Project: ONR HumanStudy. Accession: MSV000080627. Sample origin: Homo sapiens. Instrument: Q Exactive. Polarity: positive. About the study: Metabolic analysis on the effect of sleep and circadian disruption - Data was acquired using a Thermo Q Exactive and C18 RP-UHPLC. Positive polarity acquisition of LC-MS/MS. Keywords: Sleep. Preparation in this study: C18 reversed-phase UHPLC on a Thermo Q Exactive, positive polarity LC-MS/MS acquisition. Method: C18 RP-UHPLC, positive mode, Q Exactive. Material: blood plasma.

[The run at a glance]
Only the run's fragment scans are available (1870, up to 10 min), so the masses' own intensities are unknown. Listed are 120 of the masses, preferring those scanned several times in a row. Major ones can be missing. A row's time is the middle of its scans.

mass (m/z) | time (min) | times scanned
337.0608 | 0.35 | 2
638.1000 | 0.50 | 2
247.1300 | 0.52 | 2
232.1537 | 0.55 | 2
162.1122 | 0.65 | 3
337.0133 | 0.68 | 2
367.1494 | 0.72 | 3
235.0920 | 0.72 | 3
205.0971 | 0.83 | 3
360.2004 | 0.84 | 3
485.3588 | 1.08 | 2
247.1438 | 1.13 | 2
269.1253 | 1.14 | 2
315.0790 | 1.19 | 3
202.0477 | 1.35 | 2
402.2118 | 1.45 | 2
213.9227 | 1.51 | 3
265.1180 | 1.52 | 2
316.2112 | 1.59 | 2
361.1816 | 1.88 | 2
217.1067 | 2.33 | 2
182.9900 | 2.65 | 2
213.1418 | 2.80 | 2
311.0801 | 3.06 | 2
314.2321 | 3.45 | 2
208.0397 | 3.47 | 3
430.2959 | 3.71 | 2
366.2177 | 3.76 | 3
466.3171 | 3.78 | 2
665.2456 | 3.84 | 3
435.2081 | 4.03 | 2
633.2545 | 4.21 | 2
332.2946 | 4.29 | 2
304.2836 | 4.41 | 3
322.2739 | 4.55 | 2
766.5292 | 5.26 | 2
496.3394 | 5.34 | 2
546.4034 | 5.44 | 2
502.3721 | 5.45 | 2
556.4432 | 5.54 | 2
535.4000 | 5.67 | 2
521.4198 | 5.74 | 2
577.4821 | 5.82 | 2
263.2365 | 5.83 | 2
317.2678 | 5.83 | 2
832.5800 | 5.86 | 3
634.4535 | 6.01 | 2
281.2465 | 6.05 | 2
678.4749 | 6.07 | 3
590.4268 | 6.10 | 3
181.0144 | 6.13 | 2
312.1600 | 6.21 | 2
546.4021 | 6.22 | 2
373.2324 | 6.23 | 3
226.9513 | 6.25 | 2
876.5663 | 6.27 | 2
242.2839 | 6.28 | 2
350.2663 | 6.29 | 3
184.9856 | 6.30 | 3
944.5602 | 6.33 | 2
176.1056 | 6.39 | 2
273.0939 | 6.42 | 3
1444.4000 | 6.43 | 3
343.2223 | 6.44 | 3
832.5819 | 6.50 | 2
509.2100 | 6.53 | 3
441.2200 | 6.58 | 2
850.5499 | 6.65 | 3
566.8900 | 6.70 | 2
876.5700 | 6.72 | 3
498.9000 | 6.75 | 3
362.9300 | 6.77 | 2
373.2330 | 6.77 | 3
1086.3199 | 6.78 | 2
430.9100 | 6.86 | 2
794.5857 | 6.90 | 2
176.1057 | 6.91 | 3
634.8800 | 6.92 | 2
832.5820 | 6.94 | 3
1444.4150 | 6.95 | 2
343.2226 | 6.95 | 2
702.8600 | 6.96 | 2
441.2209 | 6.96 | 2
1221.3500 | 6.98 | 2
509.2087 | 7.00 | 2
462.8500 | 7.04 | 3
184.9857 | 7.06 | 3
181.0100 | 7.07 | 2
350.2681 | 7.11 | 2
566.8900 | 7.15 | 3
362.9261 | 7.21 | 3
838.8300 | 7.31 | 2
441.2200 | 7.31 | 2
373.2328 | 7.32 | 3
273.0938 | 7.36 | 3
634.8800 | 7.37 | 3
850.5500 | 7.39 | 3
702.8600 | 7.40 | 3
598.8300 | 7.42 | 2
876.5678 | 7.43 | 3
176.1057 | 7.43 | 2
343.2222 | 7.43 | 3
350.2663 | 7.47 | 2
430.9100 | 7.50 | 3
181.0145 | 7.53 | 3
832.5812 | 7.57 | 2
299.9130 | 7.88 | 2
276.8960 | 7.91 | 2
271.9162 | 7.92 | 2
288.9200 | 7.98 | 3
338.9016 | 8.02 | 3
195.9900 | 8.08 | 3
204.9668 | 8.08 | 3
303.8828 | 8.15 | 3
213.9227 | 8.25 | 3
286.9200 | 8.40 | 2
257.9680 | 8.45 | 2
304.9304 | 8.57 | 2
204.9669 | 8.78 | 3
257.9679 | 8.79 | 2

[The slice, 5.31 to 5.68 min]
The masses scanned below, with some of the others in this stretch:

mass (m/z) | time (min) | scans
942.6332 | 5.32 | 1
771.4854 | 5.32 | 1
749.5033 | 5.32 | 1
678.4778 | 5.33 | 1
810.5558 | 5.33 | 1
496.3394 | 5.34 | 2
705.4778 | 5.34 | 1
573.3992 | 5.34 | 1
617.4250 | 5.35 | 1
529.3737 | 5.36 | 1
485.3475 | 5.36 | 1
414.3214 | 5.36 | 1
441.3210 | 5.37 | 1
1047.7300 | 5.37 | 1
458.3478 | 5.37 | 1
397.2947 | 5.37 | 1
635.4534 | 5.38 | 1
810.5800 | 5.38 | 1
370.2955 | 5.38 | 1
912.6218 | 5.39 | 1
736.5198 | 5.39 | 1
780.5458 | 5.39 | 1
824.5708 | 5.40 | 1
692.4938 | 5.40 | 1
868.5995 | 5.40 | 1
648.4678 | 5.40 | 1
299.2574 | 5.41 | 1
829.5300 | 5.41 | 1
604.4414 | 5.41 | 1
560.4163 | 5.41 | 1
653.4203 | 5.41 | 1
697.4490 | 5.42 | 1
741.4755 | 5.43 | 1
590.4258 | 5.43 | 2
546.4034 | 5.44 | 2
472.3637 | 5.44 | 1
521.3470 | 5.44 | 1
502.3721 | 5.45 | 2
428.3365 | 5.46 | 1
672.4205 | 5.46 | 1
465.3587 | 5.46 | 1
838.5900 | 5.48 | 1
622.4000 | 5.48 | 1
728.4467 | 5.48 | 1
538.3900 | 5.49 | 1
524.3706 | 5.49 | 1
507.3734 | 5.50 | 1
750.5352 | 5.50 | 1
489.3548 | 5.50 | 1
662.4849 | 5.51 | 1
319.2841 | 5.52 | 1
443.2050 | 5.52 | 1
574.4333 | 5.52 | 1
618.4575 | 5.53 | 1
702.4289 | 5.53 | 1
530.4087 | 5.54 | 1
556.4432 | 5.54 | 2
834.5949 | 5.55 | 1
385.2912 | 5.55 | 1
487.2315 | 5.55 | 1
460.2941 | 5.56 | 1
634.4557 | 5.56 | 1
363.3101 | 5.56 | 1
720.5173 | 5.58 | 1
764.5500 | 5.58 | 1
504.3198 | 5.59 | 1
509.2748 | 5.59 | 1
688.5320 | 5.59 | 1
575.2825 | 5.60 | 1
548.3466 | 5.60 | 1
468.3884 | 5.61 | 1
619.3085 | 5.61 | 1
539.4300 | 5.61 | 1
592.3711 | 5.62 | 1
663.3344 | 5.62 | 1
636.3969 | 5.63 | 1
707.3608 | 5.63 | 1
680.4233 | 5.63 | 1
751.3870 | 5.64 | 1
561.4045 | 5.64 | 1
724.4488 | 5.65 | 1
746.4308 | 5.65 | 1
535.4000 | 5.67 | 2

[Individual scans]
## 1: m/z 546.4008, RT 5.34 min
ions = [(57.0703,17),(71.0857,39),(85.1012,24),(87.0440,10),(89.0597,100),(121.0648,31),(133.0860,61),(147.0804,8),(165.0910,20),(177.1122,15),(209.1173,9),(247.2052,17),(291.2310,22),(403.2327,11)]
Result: [M+NH4]+ of C29H52O8; a weak lead is CCCCCCCCCc1ccc(OCCOCCOCCOCCOCCOCCOCCO)cc1 or something close to it. Class: Benzene and substituted derivatives.
Peaks: 57.0703: C4H9+; 71.0857: C5H11+; 85.1012: C6H13+; 87.0440: C4H7O2+; 121.0648: C8H9O+; 147.0804: C10H11O+; 165.0910: C10H13O2+; 209.1173: C12H17O3+; 247.2052: C17H27O+; 291.2310: C19H31O2+; 403.2327: C20H35O8+
Structure candidates for C29H52O8 [M+NH4]+, most likely first: CCCCCCCCCc1ccc(OCCOCCOCCOCCOCCOCCOCCO)cc1 22%; CCCCCCC(C)(C)c1ccc(OCCOCCOCCOCCOCCOCCOCCO)cc1 18%; other 60%

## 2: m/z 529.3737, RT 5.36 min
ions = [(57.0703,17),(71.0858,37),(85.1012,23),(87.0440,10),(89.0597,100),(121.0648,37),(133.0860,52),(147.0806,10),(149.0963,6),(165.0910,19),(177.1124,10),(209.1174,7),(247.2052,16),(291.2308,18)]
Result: Comes out with scan 1, and the two masses fit one molecule, C29H52O8, as [M+NH4]+ there and [M+H]+ here. So this ion is probably C29H53O8+.
Peaks: 57.0703: C4H9+; 71.0858: C5H11+; 85.1012: C6H13+; 87.0440: C4H7O2+; 121.0648: C8H9O+; 147.0806: C10H11O+; 149.0963: C10H13O+; 165.0910: C10H13O2+; 209.1174: C12H17O3+; 247.2052: C17H27O+; 291.2308: C19H31O2+
Structure candidates for C29H52O8 [M+H]+, most likely first: CCCCCCCCCc1ccc(OCCOCCOCCOCCOCCOCCOCCO)cc1 22%; CCCCCCC(C)(C)c1ccc(OCCOCCOCCOCCOCCOCCOCCO)cc1 15%; other 63%

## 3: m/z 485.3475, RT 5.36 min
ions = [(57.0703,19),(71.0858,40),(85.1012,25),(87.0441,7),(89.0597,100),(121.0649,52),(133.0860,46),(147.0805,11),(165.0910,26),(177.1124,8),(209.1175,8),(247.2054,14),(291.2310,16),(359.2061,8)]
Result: [M+H]+ of C27H48O7; a weak lead is CCCCCCCCCc1ccc(OCCOCCOCCOCCOCCOCCO)cc1 or something close to it. Class: Phenol ethers.
Peaks: 57.0703: C4H9+; 71.0858: C5H11+; 85.1012: C6H13+; 87.0441: C4H7O2+; 121.0649: C8H9O+; 147.0805: C10H11O+; 165.0910: C10H13O2+; 209.1175: C12H17O3+; 247.2054: C17H27O+; 291.2310: C19H31O2+; 359.2061: C18H31O7+
Structure candidates for C27H48O7 [M+H]+, most likely first: CCCCCCCCCc1ccc(OCCOCCOCCOCCOCCOCCO)cc1 32%; CCCCCCC(C)(C)c1ccc(OCCOCCOCCOCCOCCOCCO)cc1 12%; CCC(C)CCC(CC)c1ccc(OCCOCCOCCOCCOCCOCCO)cc1 4%; other 52%

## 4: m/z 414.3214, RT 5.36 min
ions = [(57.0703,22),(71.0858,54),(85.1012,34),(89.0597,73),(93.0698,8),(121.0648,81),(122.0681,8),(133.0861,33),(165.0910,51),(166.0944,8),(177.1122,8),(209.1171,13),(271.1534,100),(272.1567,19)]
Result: The ion is C23H44NO5+.
Peaks: 57.0703: C4H9+; 71.0858: C5H11+; 85.1012: C6H13+; 93.0698: C7H9+; 121.0648: C8H9O+; 165.0910: C10H13O2+; 209.1171: C12H17O3+; 271.1534: C14H23O5+

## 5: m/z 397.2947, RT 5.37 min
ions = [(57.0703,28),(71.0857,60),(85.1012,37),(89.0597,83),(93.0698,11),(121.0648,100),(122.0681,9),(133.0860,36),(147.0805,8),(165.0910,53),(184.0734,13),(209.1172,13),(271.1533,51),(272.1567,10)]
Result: Likely formula C23H40O5 ([M+H]+, ion C23H41O5+).
Peaks: 57.0703: C4H9+; 71.0857: C5H11+; 85.1012: C6H13+; 93.0698: C7H9+; 121.0648: C8H9O+; 147.0805: C10H11O+; 165.0910: C10H13O2+; 209.1172: C12H17O3+; 271.1533: C14H23O5+
Structure candidates for C23H40O5 [M+H]+, most likely first: nonoxynol 4, CCCCCCCCCc1ccc(OCCOCCOCCOCCO)cc1 28%; CCCCCCC(C)(C)c1ccc(OCCOCCOCCOCCO)cc1 9%; other 63%

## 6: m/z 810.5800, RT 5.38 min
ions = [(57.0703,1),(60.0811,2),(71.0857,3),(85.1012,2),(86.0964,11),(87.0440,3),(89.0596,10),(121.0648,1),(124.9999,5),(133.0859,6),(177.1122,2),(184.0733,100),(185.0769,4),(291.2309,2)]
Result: Low-mass fragments fit 89.0596 C4H9O2+, 86.0964 C5H12N+. No confident formula. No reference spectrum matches.

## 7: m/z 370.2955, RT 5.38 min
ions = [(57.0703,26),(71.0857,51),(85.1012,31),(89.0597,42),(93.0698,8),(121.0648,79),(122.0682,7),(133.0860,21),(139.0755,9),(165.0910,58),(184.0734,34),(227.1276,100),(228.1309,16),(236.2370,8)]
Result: The ion is best explained as C21H40NO4+.
Peaks: 57.0703: C4H9+; 71.0857: C5H11+; 85.1012: C6H13+; 93.0698: C7H9+; 121.0648: C8H9O+; 139.0755: C8H11O2+; 165.0910: C10H13O2+; 227.1276: C12H19O4+; 236.2370: C16H30N+

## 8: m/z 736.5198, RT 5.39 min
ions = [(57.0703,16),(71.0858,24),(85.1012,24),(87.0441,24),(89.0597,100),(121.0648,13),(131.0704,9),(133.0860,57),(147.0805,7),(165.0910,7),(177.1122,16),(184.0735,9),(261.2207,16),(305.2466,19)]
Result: Low-mass fragments fit 89.0597 C4H9O2+, 87.0441 C4H7O2+, 85.1012 C6H13+, 71.0858 C5H11+, 57.0703 C4H9+. Often a marker: 89.0597 (polyethylene glycol unit); isomers are possible. No confident formula. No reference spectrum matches.

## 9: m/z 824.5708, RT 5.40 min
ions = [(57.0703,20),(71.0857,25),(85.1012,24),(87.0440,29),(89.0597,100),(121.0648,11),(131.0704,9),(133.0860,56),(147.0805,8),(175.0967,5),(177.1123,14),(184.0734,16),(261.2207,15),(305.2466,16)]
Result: Likely formula C42H78O14 ([M+NH4]+, ion C42H82NO14+).
Peaks: 57.0703: C4H9+; 71.0857: C5H11+; 85.1012: C6H13+; 87.0440: C4H7O2+; 89.0597: C4H9O2+; 121.0648: C8H9O+; 131.0704: C6H11O3+; 133.0860: C6H13O3+; 147.0805: C10H11O+; 175.0967: C8H15O4+; 177.1123: C8H17O4+; 261.2207: C18H29O+; 305.2466: C20H33O2+
Structure candidates for C42H78O14 [M+NH4]+, most likely first: CCCCCCCCCCc1ccc(OCCOCCOCCOCCOCCOCCOCCOCCOCCOCCOCCOCCOCCO)cc1 (in silico) 19%; other 81%

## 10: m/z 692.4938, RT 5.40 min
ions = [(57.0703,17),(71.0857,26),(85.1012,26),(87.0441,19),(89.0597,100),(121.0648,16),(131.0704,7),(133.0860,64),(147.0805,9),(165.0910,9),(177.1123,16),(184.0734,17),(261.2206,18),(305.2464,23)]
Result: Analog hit: Nonoxynol-9 | CCCCCCCCCc1ccc(OCCOCCOCCOCCOCCOCCOCCOCCOCCO)cc1 | [M+NH4]+ | delta +58.0419 | +C3H6O. Likely C36H66O11, observed as [M+NH4]+. The formula is firmer than the structure.
Peaks: 57.0703: C4H9+; 71.0857: C5H11+; 85.1012: C6H13+; 87.0441: C4H7O2+; 89.0597: C4H9O2+; 121.0648: C8H9O+; 131.0704: C6H11O3+; 133.0860: C6H13O3+; 147.0805: C10H11O+; 165.0910: C10H13O2+; 177.1123: C8H17O4+; 305.2464: C20H33O2+

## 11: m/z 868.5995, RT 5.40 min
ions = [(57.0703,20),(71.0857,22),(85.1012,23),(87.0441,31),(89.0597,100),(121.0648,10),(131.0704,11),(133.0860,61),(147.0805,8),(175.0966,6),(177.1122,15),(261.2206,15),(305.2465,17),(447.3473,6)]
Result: Tentative composition C44H86NO15+.
Peaks: 57.0703: C4H9+; 71.0857: C5H11+; 85.1012: C6H13+; 87.0441: C4H7O2+; 89.0597: C4H9O2+; 121.0648: C8H9O+; 131.0704: C6H11O3+; 133.0860: C6H13O3+; 147.0805: C10H11O+; 175.0966: C8H15O4+; 177.1122: C8H17O4+; 261.2206: C18H29O+; 305.2465: C20H33O2+; 447.3473: C28H47O4+
Structure candidates for C44H82O15 [M+NH4]+, most likely first: CCCCCCCCCCc1ccc(OCCOCCOCCOCCOCCOCCOCCOCCOCCOCCOCCOCCOCCOCCO)cc1 (in silico) 22%; other 78%

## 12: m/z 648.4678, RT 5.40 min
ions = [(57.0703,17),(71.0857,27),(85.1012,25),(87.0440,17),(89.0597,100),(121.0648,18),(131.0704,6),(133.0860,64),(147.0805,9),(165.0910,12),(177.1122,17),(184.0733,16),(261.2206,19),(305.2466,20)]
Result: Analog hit: Nonoxynol-9 | CCCCCCCCCc1ccc(OCCOCCOCCOCCOCCOCCOCCOCCOCCO)cc1 | [M+NH4]+ | delta +14.0157 | +CH2. Formula C34H62O10, [M+NH4]+. Reads as one more CH2 (methylated form or homolog).
Peaks: 57.0703: C4H9+; 71.0857: C5H11+; 85.1012: C6H13+; 87.0440: C4H7O2+; 121.0648: C8H9O+; 131.0704: C6H11O3+; 147.0805: C10H11O+; 165.0910: C10H13O2+; 261.2206: C18H29O+; 305.2466: C20H33O2+

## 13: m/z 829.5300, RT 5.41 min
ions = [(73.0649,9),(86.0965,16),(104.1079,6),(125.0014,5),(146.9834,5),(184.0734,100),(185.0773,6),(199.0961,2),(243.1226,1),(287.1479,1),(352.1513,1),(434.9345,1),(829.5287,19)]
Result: Comes out with scan 9, and together they fit one molecule, C42H78O14, as [M+NH4]+ there and [M+Na]+ here. Going by this scan only: Low-mass fragments fit 104.1079 C5H14NO+, 86.0965 C5H12N+. No confident formula. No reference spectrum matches.

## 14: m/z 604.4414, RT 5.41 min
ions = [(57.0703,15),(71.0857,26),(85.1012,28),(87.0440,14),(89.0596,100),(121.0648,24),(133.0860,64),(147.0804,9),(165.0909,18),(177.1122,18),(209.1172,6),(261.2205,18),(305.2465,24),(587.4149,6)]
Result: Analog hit: Nonoxynol-9 | CCCCCCCCCc1ccc(OCCOCCOCCOCCOCCOCCOCCOCCOCCO)cc1 | [M+NH4]+ | delta -30.0106 | -CH2O. So [M+NH4]+ of C32H58O9. The link is tentative.
Peaks: 57.0703: C4H9+; 71.0857: C5H11+; 85.1012: C6H13+; 87.0440: C4H7O2+; 121.0648: C8H9O+; 147.0804: C10H11O+; 165.0909: C10H13O2+; 209.1172: C12H17O3+; 261.2205: C18H29O+; 305.2465: C20H33O2+; 587.4149: C32H59O9+ loss of NH3

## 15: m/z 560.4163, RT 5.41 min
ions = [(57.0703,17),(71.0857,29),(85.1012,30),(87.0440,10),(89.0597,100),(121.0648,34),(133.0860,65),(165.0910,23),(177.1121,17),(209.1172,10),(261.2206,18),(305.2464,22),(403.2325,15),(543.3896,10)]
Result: Likely formula C30H54O8 ([M+NH4]+, ion C30H58NO8+).
Peaks: 57.0703: C4H9+; 71.0857: C5H11+; 85.1012: C6H13+; 87.0440: C4H7O2+; 121.0648: C8H9O+; 165.0910: C10H13O2+; 209.1172: C12H17O3+; 261.2206: C18H29O+; 305.2464: C20H33O2+; 403.2325: C20H35O8+; 543.3896: C30H55O8+ loss of NH3

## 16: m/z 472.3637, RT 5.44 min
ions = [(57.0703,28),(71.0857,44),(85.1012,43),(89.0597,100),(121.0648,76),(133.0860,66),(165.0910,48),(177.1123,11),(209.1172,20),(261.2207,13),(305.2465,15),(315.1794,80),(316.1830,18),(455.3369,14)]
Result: Likely formula C26H46O6 ([M+NH4]+, ion C26H50NO6+).
Peaks: 57.0703: C4H9+; 71.0857: C5H11+; 85.1012: C6H13+; 121.0648: C8H9O+; 165.0910: C10H13O2+; 209.1172: C12H17O3+; 315.1794: C16H27O6+; 455.3369: C26H47O6+ loss of NH3

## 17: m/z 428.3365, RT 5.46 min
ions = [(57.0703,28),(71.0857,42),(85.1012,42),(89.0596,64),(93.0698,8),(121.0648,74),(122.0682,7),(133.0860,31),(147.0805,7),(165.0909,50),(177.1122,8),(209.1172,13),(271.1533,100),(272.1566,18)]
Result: Likely formula C24H42O5 ([M+NH4]+, ion C24H46NO5+).
Peaks: 57.0703: C4H9+; 71.0857: C5H11+; 85.1012: C6H13+; 93.0698: C7H9+; 121.0648: C8H9O+; 147.0805: C10H11O+; 165.0909: C10H13O2+; 209.1172: C12H17O3+; 271.1533: C14H23O5+

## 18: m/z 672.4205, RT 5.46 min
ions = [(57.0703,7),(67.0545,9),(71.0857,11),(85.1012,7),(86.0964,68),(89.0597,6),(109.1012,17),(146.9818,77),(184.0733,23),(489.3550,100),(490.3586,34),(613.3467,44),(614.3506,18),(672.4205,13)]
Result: Lipid PC 25:1;O (C33H64NO9P, [M+Na]+); chains and positions are not fixed.
Peaks: 57.0703: C4H9+; 67.0545: C5H7+; 71.0857: C5H11+; 85.1012: C6H13+; 86.0964: C5H12N+; 109.1012: C8H13+; 146.9818: C2H5NaO4P+; 613.3467: C30H55NaO9P+ loss of C3H9N; 672.4205: C33H64NNaO9P+ (precursor)

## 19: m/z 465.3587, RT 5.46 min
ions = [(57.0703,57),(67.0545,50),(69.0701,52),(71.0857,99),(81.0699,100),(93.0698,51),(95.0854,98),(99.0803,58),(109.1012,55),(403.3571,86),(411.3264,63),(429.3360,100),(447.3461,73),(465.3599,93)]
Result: The ion is C28H49O5+.
Peaks: 57.0703: C4H9+; 67.0545: C5H7+; 69.0701: C5H9+; 71.0857: C5H11+; 81.0699: C6H9+; 93.0698: C7H9+; 95.0854: C7H11+; 99.0803: C6H11O+; 109.1012: C8H13+; 403.3571: C27H47O2+ loss of CH2O3; 411.3264: C28H43O2+ loss of 3 H2O; 429.3360: C28H45O3+ loss of 2 H2O; 447.3461: C28H47O4+ loss of H2O; 465.3599: C28H49O5+ (precursor)

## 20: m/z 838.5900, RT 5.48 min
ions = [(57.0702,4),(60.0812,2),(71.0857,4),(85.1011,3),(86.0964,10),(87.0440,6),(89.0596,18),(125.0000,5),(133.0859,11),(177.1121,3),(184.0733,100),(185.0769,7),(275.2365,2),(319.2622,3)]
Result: Low-mass fragments fit 89.0596 C4H9O2+, 87.0440 C4H7O2+, 86.0964 C5H12N+. Often a marker: 89.0596 (polyethylene glycol unit); isomers are possible. No confident formula. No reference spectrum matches.

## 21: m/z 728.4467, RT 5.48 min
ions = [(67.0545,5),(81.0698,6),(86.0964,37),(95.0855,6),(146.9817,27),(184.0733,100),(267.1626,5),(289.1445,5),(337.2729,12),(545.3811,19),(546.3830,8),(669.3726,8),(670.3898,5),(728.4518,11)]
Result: The ion is C36H68NNaO10P+. Class: Glycerophospholipids.
Peaks: 67.0545: C5H7+; 81.0698: C6H9+; 86.0964: C5H12N+; 95.0855: C7H11+; 146.9817: C2H5NaO4P+; 289.1445: C17H21O4+; 669.3726: C33H59NaO10P+ loss of C3H9N; 728.4518: C36H68NNaO10P+ (precursor)

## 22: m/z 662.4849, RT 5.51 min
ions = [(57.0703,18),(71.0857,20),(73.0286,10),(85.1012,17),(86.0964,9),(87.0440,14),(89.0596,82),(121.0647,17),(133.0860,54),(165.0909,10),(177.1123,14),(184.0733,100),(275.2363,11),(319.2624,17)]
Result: Low-mass fragments fit 89.0596 C4H9O2+, 87.0440 C4H7O2+, 86.0964 C5H12N+, 85.1012 C6H13+, 73.0286 C3H5O2+, 71.0857 C5H11+, 57.0703 C4H9+. Often a marker: 89.0596 (polyethylene glycol unit); isomers are possible. No confident formula. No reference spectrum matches.

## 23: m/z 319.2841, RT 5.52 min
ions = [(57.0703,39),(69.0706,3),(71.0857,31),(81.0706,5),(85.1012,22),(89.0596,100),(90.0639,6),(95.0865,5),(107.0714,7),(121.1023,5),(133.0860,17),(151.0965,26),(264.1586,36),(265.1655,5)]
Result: [M+H]+ of C18H38O4; probably Triethylene Glycol Monododecyl Ether, CCCCCCCCCCCCOCCOCCOCCO or a near isomer. Class: Organooxygen compounds.
Peaks: 57.0703: C4H9+; 71.0857: C5H11+; 81.0706: C6H9+; 85.1012: C6H13+; 95.0865: C7H11+; 121.1023: C9H13+; 151.0965: C6H15O4+

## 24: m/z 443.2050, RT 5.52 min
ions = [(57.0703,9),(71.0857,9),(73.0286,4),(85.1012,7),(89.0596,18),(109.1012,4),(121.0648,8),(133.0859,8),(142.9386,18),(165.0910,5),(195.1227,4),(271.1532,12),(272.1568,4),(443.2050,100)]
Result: Low-mass fragments fit 109.1012 C8H13+, 89.0596 C4H9O2+, 85.1012 C6H13+, 73.0286 C3H5O2+, 71.0857 C5H11+, 57.0703 C4H9+. Often a marker: 89.0596 (polyethylene glycol unit); isomers are possible. No confident formula. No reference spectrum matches.

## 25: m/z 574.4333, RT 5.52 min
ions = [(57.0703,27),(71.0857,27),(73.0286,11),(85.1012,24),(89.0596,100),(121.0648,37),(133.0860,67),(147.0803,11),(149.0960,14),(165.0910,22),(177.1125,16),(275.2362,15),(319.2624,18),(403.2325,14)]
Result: Likely formula C31H56O8 ([M+NH4]+, ion C31H60NO8+).
Peaks: 57.0703: C4H9+; 71.0857: C5H11+; 73.0286: C3H5O2+; 85.1012: C6H13+; 121.0648: C8H9O+; 147.0803: C10H11O+; 149.0960: C10H13O+; 165.0910: C10H13O2+; 275.2362: C19H31O+; 403.2325: C20H35O8+
Structure candidates for C31H56O8 [M+NH4]+, most likely first: CCCCCCCCCCCc1ccc(OCCOCCOCCOCCOCCOCCOCCO)cc1 (in silico) 15%; other 85%

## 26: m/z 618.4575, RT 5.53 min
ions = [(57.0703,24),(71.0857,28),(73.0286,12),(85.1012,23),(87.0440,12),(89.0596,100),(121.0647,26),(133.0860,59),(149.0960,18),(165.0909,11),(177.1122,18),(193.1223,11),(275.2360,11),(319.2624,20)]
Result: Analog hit: Nonoxynol-9 | CCCCCCCCCc1ccc(OCCOCCOCCOCCOCCOCCOCCOCCOCCO)cc1 | [M+NH4]+ | delta -15.9949 | -O. Ion C33H64NO9+, neutral C33H60O9. Reads as one oxygen fewer (a deoxy form). The scaffold is a hypothesis.
Peaks: 57.0703: C4H9+; 71.0857: C5H11+; 85.1012: C6H13+; 87.0440: C4H7O2+; 121.0647: C8H9O+; 149.0960: C10H13O+; 165.0909: C10H13O2+; 193.1223: C12H17O2+; 275.2360: C19H31O+; 319.2624: C21H35O2+

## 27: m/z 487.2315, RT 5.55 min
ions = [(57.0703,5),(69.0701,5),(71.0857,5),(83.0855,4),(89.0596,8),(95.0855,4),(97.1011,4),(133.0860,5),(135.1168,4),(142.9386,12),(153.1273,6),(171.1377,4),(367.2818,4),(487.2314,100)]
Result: Low-mass fragments fit 135.1168 C10H15+, 97.1011 C7H13+, 95.0855 C7H11+, 89.0596 C4H9O2+, 83.0855 C6H11+, 71.0857 C5H11+, 69.0701 C5H9+, 57.0703 C4H9+. Often a marker: 89.0596 (polyethylene glycol unit); isomers are possible. No confident formula. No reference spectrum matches.

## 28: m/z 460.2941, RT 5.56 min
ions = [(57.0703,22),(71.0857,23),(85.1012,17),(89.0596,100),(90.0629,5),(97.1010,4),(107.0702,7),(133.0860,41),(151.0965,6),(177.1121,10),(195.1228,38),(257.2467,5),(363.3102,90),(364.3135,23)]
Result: [M+NH4]+ of C20H42O8S; a weak lead is CCCCCCCCCCCCOCCOCCOCCOCCOS(=O)(=O)O or something close to it. Class: Organic sulfuric acids and derivatives.
Peaks: 57.0703: C4H9+; 71.0857: C5H11+; 85.1012: C6H13+; 89.0596: C4H9O2+; 107.0702: C4H11O3+; 133.0860: C6H13O3+; 151.0965: C6H15O4+; 177.1121: C8H17O4+; 195.1228: C8H19O5+; 257.2467: C16H33O2+; 363.3102: C20H43O5+ loss of H3NO3S

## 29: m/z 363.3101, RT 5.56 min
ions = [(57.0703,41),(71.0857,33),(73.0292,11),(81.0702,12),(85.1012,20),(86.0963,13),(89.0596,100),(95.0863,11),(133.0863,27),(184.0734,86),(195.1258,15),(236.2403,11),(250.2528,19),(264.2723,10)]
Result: Low-mass fragments fit 133.0863 C6H13O3+, 95.0863 C7H11+, 89.0596 C4H9O2+, 86.0963 C5H12N+, 85.1012 C6H13+, 81.0702 C6H9+, 73.0292 C3H5O2+, 71.0857 C5H11+, 57.0703 C4H9+. Often a marker: 133.0863 (polyethylene glycol unit), 89.0596 (polyethylene glycol unit); isomers are possible. No confident formula. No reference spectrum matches.

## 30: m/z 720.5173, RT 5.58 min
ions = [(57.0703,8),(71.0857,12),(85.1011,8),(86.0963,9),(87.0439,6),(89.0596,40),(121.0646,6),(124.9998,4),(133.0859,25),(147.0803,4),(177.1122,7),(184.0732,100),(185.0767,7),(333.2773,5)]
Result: Ranked ion formulas (unconfirmed): C38H75NO9P+ 0.62. If right, neutral C38H74NO9P, [M+H]+. If C38H75NO9P+: fragment formulas: 333.2773 C22H37O2+, 184.0732 C5H15NO4P+, 147.0803 C10H11O+, 121.0646 C8H9O+, 87.0439 C4H7O2+, 86.0963 C5H12N+, 85.1011 C6H13+, 71.0857 C5H11+, 57.0703 C4H9+. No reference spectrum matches.

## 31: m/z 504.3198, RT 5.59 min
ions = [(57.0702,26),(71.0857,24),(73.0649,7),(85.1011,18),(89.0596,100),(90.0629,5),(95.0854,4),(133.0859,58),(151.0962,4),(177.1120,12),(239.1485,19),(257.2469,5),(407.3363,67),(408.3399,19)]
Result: [M+NH4]+ of C22H46O9S; probably C12-alkyl-5-ethoxy-sulfate, CCCCCCCCCCCCOCCOCCOCCOCCOCCOS(=O)(=O)O or a near isomer. Class: Organic sulfuric acids and derivatives.
Peaks: 57.0702: C4H9+; 71.0857: C5H11+; 73.0649: C4H9O+; 85.1011: C6H13+; 89.0596: C4H9O2+; 95.0854: C7H11+; 133.0859: C6H13O3+; 151.0962: C6H15O4+; 177.1120: C8H17O4+; 239.1485: C10H23O6+; 257.2469: C16H33O2+; 407.3363: C22H47O6+ loss of H3NO3S

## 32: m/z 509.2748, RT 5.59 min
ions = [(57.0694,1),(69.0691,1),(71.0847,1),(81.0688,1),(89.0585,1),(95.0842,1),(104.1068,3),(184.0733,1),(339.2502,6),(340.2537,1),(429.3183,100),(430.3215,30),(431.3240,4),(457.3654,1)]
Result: Elutes with scan 31, and the two masses fit one molecule, C22H46O9S, as [M+NH4]+ there and [M+Na]+ here. [M+Na]+ of C22H46O9S; a weak lead is C12-alkyl-5-ethoxy-sulfate, CCCCCCCCCCCCOCCOCCOCCOCCOCCOS(=O)(=O)O or something close to it.
Peaks: 339.2502: C18H36NaO4+; 429.3183: C22H46NaO6+ loss of SO3

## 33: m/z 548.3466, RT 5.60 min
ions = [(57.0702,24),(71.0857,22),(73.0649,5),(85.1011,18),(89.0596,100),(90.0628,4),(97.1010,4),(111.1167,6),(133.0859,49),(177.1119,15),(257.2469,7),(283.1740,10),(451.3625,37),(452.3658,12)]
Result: [M+NH4]+ of C24H50O10S; a weak lead is CCCCCCCCCCCCOCCOCCOCCOCCOCCOCCOS(=O)(=O)O or something close to it. Class: Organic sulfuric acids and derivatives.
Peaks: 57.0702: C4H9+; 71.0857: C5H11+; 73.0649: C4H9O+; 85.1011: C6H13+; 89.0596: C4H9O2+; 111.1167: C8H15+; 133.0859: C6H13O3+; 177.1119: C8H17O4+; 257.2469: C16H33O2+; 451.3625: C24H51O7+ loss of H3NO3S

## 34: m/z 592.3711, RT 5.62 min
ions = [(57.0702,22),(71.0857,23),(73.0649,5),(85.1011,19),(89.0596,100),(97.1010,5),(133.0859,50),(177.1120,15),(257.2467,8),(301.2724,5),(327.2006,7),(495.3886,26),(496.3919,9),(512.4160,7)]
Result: [M+NH4]+ of C26H54O11S; a weak lead is CCCCCCCCCCCCOCCOCCOCCOCCOCCOCCOCCOS(=O)(=O)O or something close to it. Class: Organic sulfuric acids and derivatives.
Peaks: 57.0702: C4H9+; 71.0857: C5H11+; 73.0649: C4H9O+; 85.1011: C6H13+; 89.0596: C4H9O2+; 97.1010: C7H13+; 133.0859: C6H13O3+; 177.1120: C8H17O4+; 257.2467: C16H33O2+; 301.2724: C18H37O3+; 327.2006: C14H31O8+; 495.3886: C26H55O8+ loss of H3NO3S

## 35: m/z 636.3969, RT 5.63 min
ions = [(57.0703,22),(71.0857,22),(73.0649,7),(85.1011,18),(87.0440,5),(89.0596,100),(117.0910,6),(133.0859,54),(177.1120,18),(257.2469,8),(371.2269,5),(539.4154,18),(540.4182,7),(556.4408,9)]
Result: [M+NH4]+ of C28H58O12S; a weak lead is CCCCCCCCCCCCOCCOCCOCCOCCOCCOCCOCCOCCOS(=O)(=O)O or something close to it. Class: Organic sulfuric acids and derivatives.
Peaks: 57.0703: C4H9+; 71.0857: C5H11+; 73.0649: C4H9O+; 85.1011: C6H13+; 87.0440: C4H7O2+; 89.0596: C4H9O2+; 117.0910: C6H13O2+; 133.0859: C6H13O3+; 177.1120: C8H17O4+; 257.2469: C16H33O2+; 371.2269: C16H35O9+; 539.4154: C28H59O9+ loss of H3NO3S

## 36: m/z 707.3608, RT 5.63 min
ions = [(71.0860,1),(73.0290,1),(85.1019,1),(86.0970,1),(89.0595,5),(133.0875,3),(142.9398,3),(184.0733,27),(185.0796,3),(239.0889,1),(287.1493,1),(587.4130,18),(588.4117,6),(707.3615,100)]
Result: Low-mass fragments fit 89.0595 C4H9O2+, 86.0970 C5H12N+, 73.0290 C3H5O2+. Often a marker: 89.0595 (polyethylene glycol unit); isomers are possible. No confident formula. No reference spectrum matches.

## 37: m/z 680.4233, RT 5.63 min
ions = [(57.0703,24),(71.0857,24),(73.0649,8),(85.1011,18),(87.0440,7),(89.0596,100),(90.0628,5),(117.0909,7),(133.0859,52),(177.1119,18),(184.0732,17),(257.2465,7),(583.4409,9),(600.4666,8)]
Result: [M+NH4]+ of C30H62O13S; a weak lead is CCCCCCCCCCCCOCCOCCOCCOCCOCCOCCOCCOCCOCCOS(=O)(=O)O or something close to it. Class: Organic sulfuric acids and derivatives.
Peaks: 57.0703: C4H9+; 71.0857: C5H11+; 73.0649: C4H9O+; 85.1011: C6H13+; 87.0440: C4H7O2+; 89.0596: C4H9O2+; 117.0909: C6H13O2+; 133.0859: C6H13O3+; 177.1119: C8H17O4+; 257.2465: C16H33O2+; 583.4409: C30H63O10+ loss of H3NO3S

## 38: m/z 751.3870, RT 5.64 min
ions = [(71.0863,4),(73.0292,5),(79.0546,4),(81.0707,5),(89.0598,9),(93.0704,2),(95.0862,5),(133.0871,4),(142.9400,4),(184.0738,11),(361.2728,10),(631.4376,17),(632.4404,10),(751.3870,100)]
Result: Low-mass fragments fit 95.0862 C7H11+, 93.0704 C7H9+, 89.0598 C4H9O2+, 81.0707 C6H9+, 79.0546 C6H7+, 73.0292 C3H5O2+, 71.0863 C5H11+. Often a marker: 89.0598 (polyethylene glycol unit); isomers are possible. No confident formula. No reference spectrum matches.

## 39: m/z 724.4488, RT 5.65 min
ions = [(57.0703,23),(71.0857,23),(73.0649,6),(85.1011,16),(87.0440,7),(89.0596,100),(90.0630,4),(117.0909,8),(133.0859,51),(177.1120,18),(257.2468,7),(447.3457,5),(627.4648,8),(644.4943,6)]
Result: Likely formula C32H66O14S ([M+NH4]+, ion C32H70NO14S+).
Peaks: 57.0703: C4H9+; 71.0857: C5H11+; 73.0649: C4H9O+; 85.1011: C6H13+; 87.0440: C4H7O2+; 89.0596: C4H9O2+; 117.0909: C6H13O2+; 133.0859: C6H13O3+; 177.1120: C8H17O4+; 257.2468: C16H33O2+; 627.4648: C32H67O11+ loss of H3NO3S
Structure candidates for C32H66O14S [M+NH4]+, most likely first: CCCCCCCCCCCCOCCOCCOCCOCCOCCOCCOCCOCCOCCOCCOS(=O)(=O)O 43%; other 57%

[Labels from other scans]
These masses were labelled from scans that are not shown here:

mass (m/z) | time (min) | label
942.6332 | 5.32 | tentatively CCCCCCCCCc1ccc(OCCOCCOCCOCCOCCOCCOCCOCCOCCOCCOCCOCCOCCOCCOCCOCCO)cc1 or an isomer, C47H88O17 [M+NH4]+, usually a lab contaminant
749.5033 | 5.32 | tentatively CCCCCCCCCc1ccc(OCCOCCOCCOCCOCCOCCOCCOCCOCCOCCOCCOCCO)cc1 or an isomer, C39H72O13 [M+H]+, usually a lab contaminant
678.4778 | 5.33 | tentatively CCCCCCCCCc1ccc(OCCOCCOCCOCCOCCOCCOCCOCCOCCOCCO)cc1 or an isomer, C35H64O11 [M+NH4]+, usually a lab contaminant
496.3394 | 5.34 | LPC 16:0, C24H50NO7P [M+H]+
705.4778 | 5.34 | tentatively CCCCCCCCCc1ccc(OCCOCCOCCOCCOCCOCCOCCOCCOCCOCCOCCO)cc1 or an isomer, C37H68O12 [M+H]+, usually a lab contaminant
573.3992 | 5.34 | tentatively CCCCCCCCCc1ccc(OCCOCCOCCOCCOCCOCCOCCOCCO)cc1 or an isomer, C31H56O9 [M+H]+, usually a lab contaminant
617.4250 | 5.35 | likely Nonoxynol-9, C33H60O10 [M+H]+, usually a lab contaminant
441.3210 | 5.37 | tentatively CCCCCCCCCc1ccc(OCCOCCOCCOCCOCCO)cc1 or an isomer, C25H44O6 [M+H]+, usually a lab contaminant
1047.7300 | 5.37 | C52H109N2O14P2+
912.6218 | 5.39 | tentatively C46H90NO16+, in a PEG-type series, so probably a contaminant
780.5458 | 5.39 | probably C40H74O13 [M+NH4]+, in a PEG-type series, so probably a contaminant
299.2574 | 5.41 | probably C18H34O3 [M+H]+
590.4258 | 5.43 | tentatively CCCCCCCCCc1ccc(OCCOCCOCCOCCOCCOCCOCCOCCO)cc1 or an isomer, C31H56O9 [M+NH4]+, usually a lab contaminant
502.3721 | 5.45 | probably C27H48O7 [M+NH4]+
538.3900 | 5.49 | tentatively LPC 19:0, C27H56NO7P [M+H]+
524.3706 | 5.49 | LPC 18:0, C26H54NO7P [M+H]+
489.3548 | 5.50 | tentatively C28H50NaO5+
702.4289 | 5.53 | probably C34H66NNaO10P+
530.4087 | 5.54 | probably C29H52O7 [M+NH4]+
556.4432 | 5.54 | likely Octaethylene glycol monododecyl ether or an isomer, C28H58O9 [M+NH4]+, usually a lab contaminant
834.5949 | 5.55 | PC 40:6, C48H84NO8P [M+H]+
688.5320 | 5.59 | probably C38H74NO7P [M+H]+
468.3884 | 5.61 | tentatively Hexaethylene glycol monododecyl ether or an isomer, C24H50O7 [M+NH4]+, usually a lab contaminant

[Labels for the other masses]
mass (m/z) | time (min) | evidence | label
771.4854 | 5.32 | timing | probably [M+Na]+ of the molecule that gives 749.5033 (C39H72O13), usually a lab contaminant
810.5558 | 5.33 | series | likely a PEG-type polymer or detergent, one of a series with steps of C2H4O
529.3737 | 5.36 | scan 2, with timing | probably [M+H]+ of the molecule that gives 546.4034 (tentatively CCCCCCCCCc1ccc(OCCOCCOCCOCCOCCOCCOCCO)cc1 or an isomer), usually a lab contaminant
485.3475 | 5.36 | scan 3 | tentatively CCCCCCCCCc1ccc(OCCOCCOCCOCCOCCOCCO)cc1 or an isomer, C27H48O7 [M+H]+, usually a lab contaminant
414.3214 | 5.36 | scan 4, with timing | probably [M+NH4]+ of the molecule that gives 397.2947 (C23H40O5), in a PEG-type series, so probably a contaminant
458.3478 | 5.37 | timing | probably [M+NH4]+ of the molecule that gives 441.3210 (tentatively CCCCCCCCCc1ccc(OCCOCCOCCOCCOCCO)cc1 or an isomer), usually a lab contaminant
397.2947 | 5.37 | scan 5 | probably C23H40O5 [M+H]+, in a PEG-type series, so probably a contaminant
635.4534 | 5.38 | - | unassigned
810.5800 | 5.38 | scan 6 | unassigned
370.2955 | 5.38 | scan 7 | C21H40NO4+
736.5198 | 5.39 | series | likely a PEG-type polymer or detergent, one of a series with steps of C2H4O
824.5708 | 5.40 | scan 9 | probably C42H78O14 [M+NH4]+, in a PEG-type series, so probably a contaminant
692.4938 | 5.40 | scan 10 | probably C36H66O11 [M+NH4]+, in a PEG-type series, so probably a contaminant
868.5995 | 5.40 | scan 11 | tentatively C44H86NO15+, in a PEG-type series, so probably a contaminant
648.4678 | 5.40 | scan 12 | probably C34H62O10 [M+NH4]+, in a PEG-type series, so probably a contaminant
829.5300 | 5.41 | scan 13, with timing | probably [M+Na]+ of the molecule that gives 824.5708 (C42H78O14), in a PEG-type series, so probably a contaminant
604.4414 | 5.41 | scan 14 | probably C32H58O9 [M+NH4]+, in a PEG-type series, so probably a contaminant
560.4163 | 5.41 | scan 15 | probably C30H54O8 [M+NH4]+, in a PEG-type series, so probably a contaminant
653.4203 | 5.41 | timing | probably [M+Na]+ of the molecule that gives 648.4678 (C34H62O10), in a PEG-type series, so probably a contaminant
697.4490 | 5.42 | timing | probably [M+Na]+ of the molecule that gives 692.4938 (C36H66O11), in a PEG-type series, so probably a contaminant
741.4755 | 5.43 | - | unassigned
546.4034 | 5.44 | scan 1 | tentatively CCCCCCCCCc1ccc(OCCOCCOCCOCCOCCOCCOCCO)cc1 or an isomer, C29H52O8 [M+NH4]+, usually a lab contaminant
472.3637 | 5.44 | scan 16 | probably C26H46O6 [M+NH4]+, in a PEG-type series, so probably a contaminant
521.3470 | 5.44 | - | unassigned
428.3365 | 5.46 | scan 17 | probably C24H42O5 [M+NH4]+, in a PEG-type series, so probably a contaminant
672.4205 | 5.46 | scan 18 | PC 25:1;O, C33H64NO9P [M+Na]+
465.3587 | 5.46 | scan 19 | C28H49O5+
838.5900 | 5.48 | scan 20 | unassigned
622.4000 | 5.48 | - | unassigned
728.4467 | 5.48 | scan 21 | C36H68NNaO10P+
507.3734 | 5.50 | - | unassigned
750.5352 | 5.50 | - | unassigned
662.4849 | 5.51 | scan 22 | unassigned
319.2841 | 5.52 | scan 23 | likely Triethylene Glycol Monododecyl Ether or an isomer, C18H38O4 [M+H]+, usually a lab contaminant
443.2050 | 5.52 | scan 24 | unassigned
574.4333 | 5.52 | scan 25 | probably C31H56O8 [M+NH4]+
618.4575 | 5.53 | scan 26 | probably C33H60O9 [M+NH4]+
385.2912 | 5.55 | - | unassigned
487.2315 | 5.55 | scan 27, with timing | probably [M+2Na-H]+ of the molecule that gives 460.2941 (tentatively CCCCCCCCCCCCOCCOCCOCCOCCOS(=O)(=O)O or an isomer), usually a lab contaminant
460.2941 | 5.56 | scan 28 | tentatively CCCCCCCCCCCCOCCOCCOCCOCCOS(=O)(=O)O or an isomer, C20H42O8S [M+NH4]+, usually a lab contaminant
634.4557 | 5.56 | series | likely a PEG-type polymer or detergent, one of a series with steps of C2H4O
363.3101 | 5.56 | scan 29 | unassigned
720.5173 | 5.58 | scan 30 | unassigned
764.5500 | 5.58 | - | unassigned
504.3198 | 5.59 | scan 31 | likely C12-alkyl-5-ethoxy-sulfate or an isomer, C22H46O9S [M+NH4]+, usually a lab contaminant
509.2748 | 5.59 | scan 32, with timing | probably [M+Na]+ of the molecule that gives 504.3198 (likely C12-alkyl-5-ethoxy-sulfate or an isomer), usually a lab contaminant
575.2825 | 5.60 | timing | probably [M+2Na-H]+ of the molecule that gives 548.3466 (tentatively CCCCCCCCCCCCOCCOCCOCCOCCOCCOCCOS(=O)(=O)O or an isomer), usually a lab contaminant
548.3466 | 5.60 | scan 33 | tentatively CCCCCCCCCCCCOCCOCCOCCOCCOCCOCCOS(=O)(=O)O or an isomer, C24H50O10S [M+NH4]+, usually a lab contaminant
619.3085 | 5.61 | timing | probably [M+2Na-H]+ of the molecule that gives 592.3711 (tentatively CCCCCCCCCCCCOCCOCCOCCOCCOCCOCCOCCOS(=O)(=O)O or an isomer), usually a lab contaminant
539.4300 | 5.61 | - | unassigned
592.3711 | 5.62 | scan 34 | tentatively CCCCCCCCCCCCOCCOCCOCCOCCOCCOCCOCCOS(=O)(=O)O or an isomer, C26H54O11S [M+NH4]+, usually a lab contaminant
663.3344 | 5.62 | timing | probably [M+2Na-H]+ of the molecule that gives 636.3969 (C28H58O12S), usually a lab contaminant
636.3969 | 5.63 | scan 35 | tentatively CCCCCCCCCCCCOCCOCCOCCOCCOCCOCCOCCOCCOS(=O)(=O)O or an isomer, C28H58O12S [M+NH4]+, usually a lab contaminant
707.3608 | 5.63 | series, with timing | probably [M+2Na-H]+ of the molecule that gives 680.4233 (C30H62O13S), usually a lab contaminant
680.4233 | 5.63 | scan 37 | tentatively CCCCCCCCCCCCOCCOCCOCCOCCOCCOCCOCCOCCOCCOS(=O)(=O)O or an isomer, C30H62O13S [M+NH4]+, usually a lab contaminant
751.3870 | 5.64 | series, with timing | probably [M+2Na-H]+ of the molecule that gives 724.4488 (C32H66O14S), in a PEG-type series, so probably a contaminant
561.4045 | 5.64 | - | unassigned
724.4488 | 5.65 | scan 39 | probably C32H66O14S [M+NH4]+, in a PEG-type series, so probably a contaminant
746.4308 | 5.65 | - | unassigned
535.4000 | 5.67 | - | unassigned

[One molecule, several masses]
- At 5.32 min, 2 masses probably come from one molecule, tentatively CCCCCCCCCc1ccc(OCCOCCOCCOCCOCCOCCOCCOCCOCCOCCOCCOCCO)cc1 or an isomer (C39H72O13), usually a lab contaminant: 749.5033 [M+H]+ and 771.4854 [M+Na]+.
- At 5.37 min, 2 masses probably come from one molecule, tentatively CCCCCCCCCc1ccc(OCCOCCOCCOCCOCCO)cc1 or an isomer (C25H44O6), usually a lab contaminant: 441.3210 [M+H]+ and 458.3478 [M+NH4]+.
- At 5.37 min, 2 masses probably come from one molecule, C23H40O5, in a PEG-type series, so probably a contaminant: 397.2947 [M+H]+ and 414.3214 [M+NH4]+.
- At 5.40 min, 2 masses probably come from one molecule, C42H78O14, in a PEG-type series, so probably a contaminant: 824.5708 [M+NH4]+ and 829.5300 [M+Na]+.
- At 5.40 min, 2 masses probably come from one molecule, C36H66O11, in a PEG-type series, so probably a contaminant: 692.4938 [M+NH4]+ and 697.4490 [M+Na]+.
- At 5.40 min, 2 masses probably come from one molecule, C34H62O10, in a PEG-type series, so probably a contaminant: 648.4678 [M+NH4]+ and 653.4203 [M+Na]+.
- At 5.44 min, 2 masses probably come from one molecule, tentatively CCCCCCCCCc1ccc(OCCOCCOCCOCCOCCOCCOCCO)cc1 or an isomer (C29H52O8), usually a lab contaminant: 546.4034 [M+NH4]+ and 529.3737 [M+H]+.
- At 5.56 min, 2 masses probably come from one molecule, tentatively CCCCCCCCCCCCOCCOCCOCCOCCOS(=O)(=O)O or an isomer (C20H42O8S), usually a lab contaminant: 460.2941 [M+NH4]+ and 487.2315 [M+2Na-H]+.
- At 5.59 min, 2 masses probably come from one molecule, likely C12-alkyl-5-ethoxy-sulfate or an isomer (C22H46O9S), usually a lab contaminant: 504.3198 [M+NH4]+ and 509.2748 [M+Na]+.
- At 5.60 min, 2 masses probably come from one molecule, tentatively CCCCCCCCCCCCOCCOCCOCCOCCOCCOCCOS(=O)(=O)O or an isomer (C24H50O10S), usually a lab contaminant: 548.3466 [M+NH4]+ and 575.2825 [M+2Na-H]+.
- At 5.62 min, 2 masses probably come from one molecule, tentatively CCCCCCCCCCCCOCCOCCOCCOCCOCCOCCOCCOS(=O)(=O)O or an isomer (C26H54O11S), usually a lab contaminant: 592.3711 [M+NH4]+ and 619.3085 [M+2Na-H]+.
- At 5.63 min, 2 masses probably come from one molecule, tentatively CCCCCCCCCCCCOCCOCCOCCOCCOCCOCCOCCOCCOS(=O)(=O)O or an isomer (C28H58O12S), usually a lab contaminant: 636.3969 [M+NH4]+ and 663.3344 [M+2Na-H]+.
- At 5.63 min, 2 masses probably come from one molecule, tentatively CCCCCCCCCCCCOCCOCCOCCOCCOCCOCCOCCOCCOCCOS(=O)(=O)O or an isomer (C30H62O13S), usually a lab contaminant: 680.4233 [M+NH4]+ and 707.3608 [M+2Na-H]+.
- At 5.65 min, 2 masses probably come from one molecule, C32H66O14S, in a PEG-type series, so probably a contaminant: 724.4488 [M+NH4]+ and 751.3870 [M+2Na-H]+.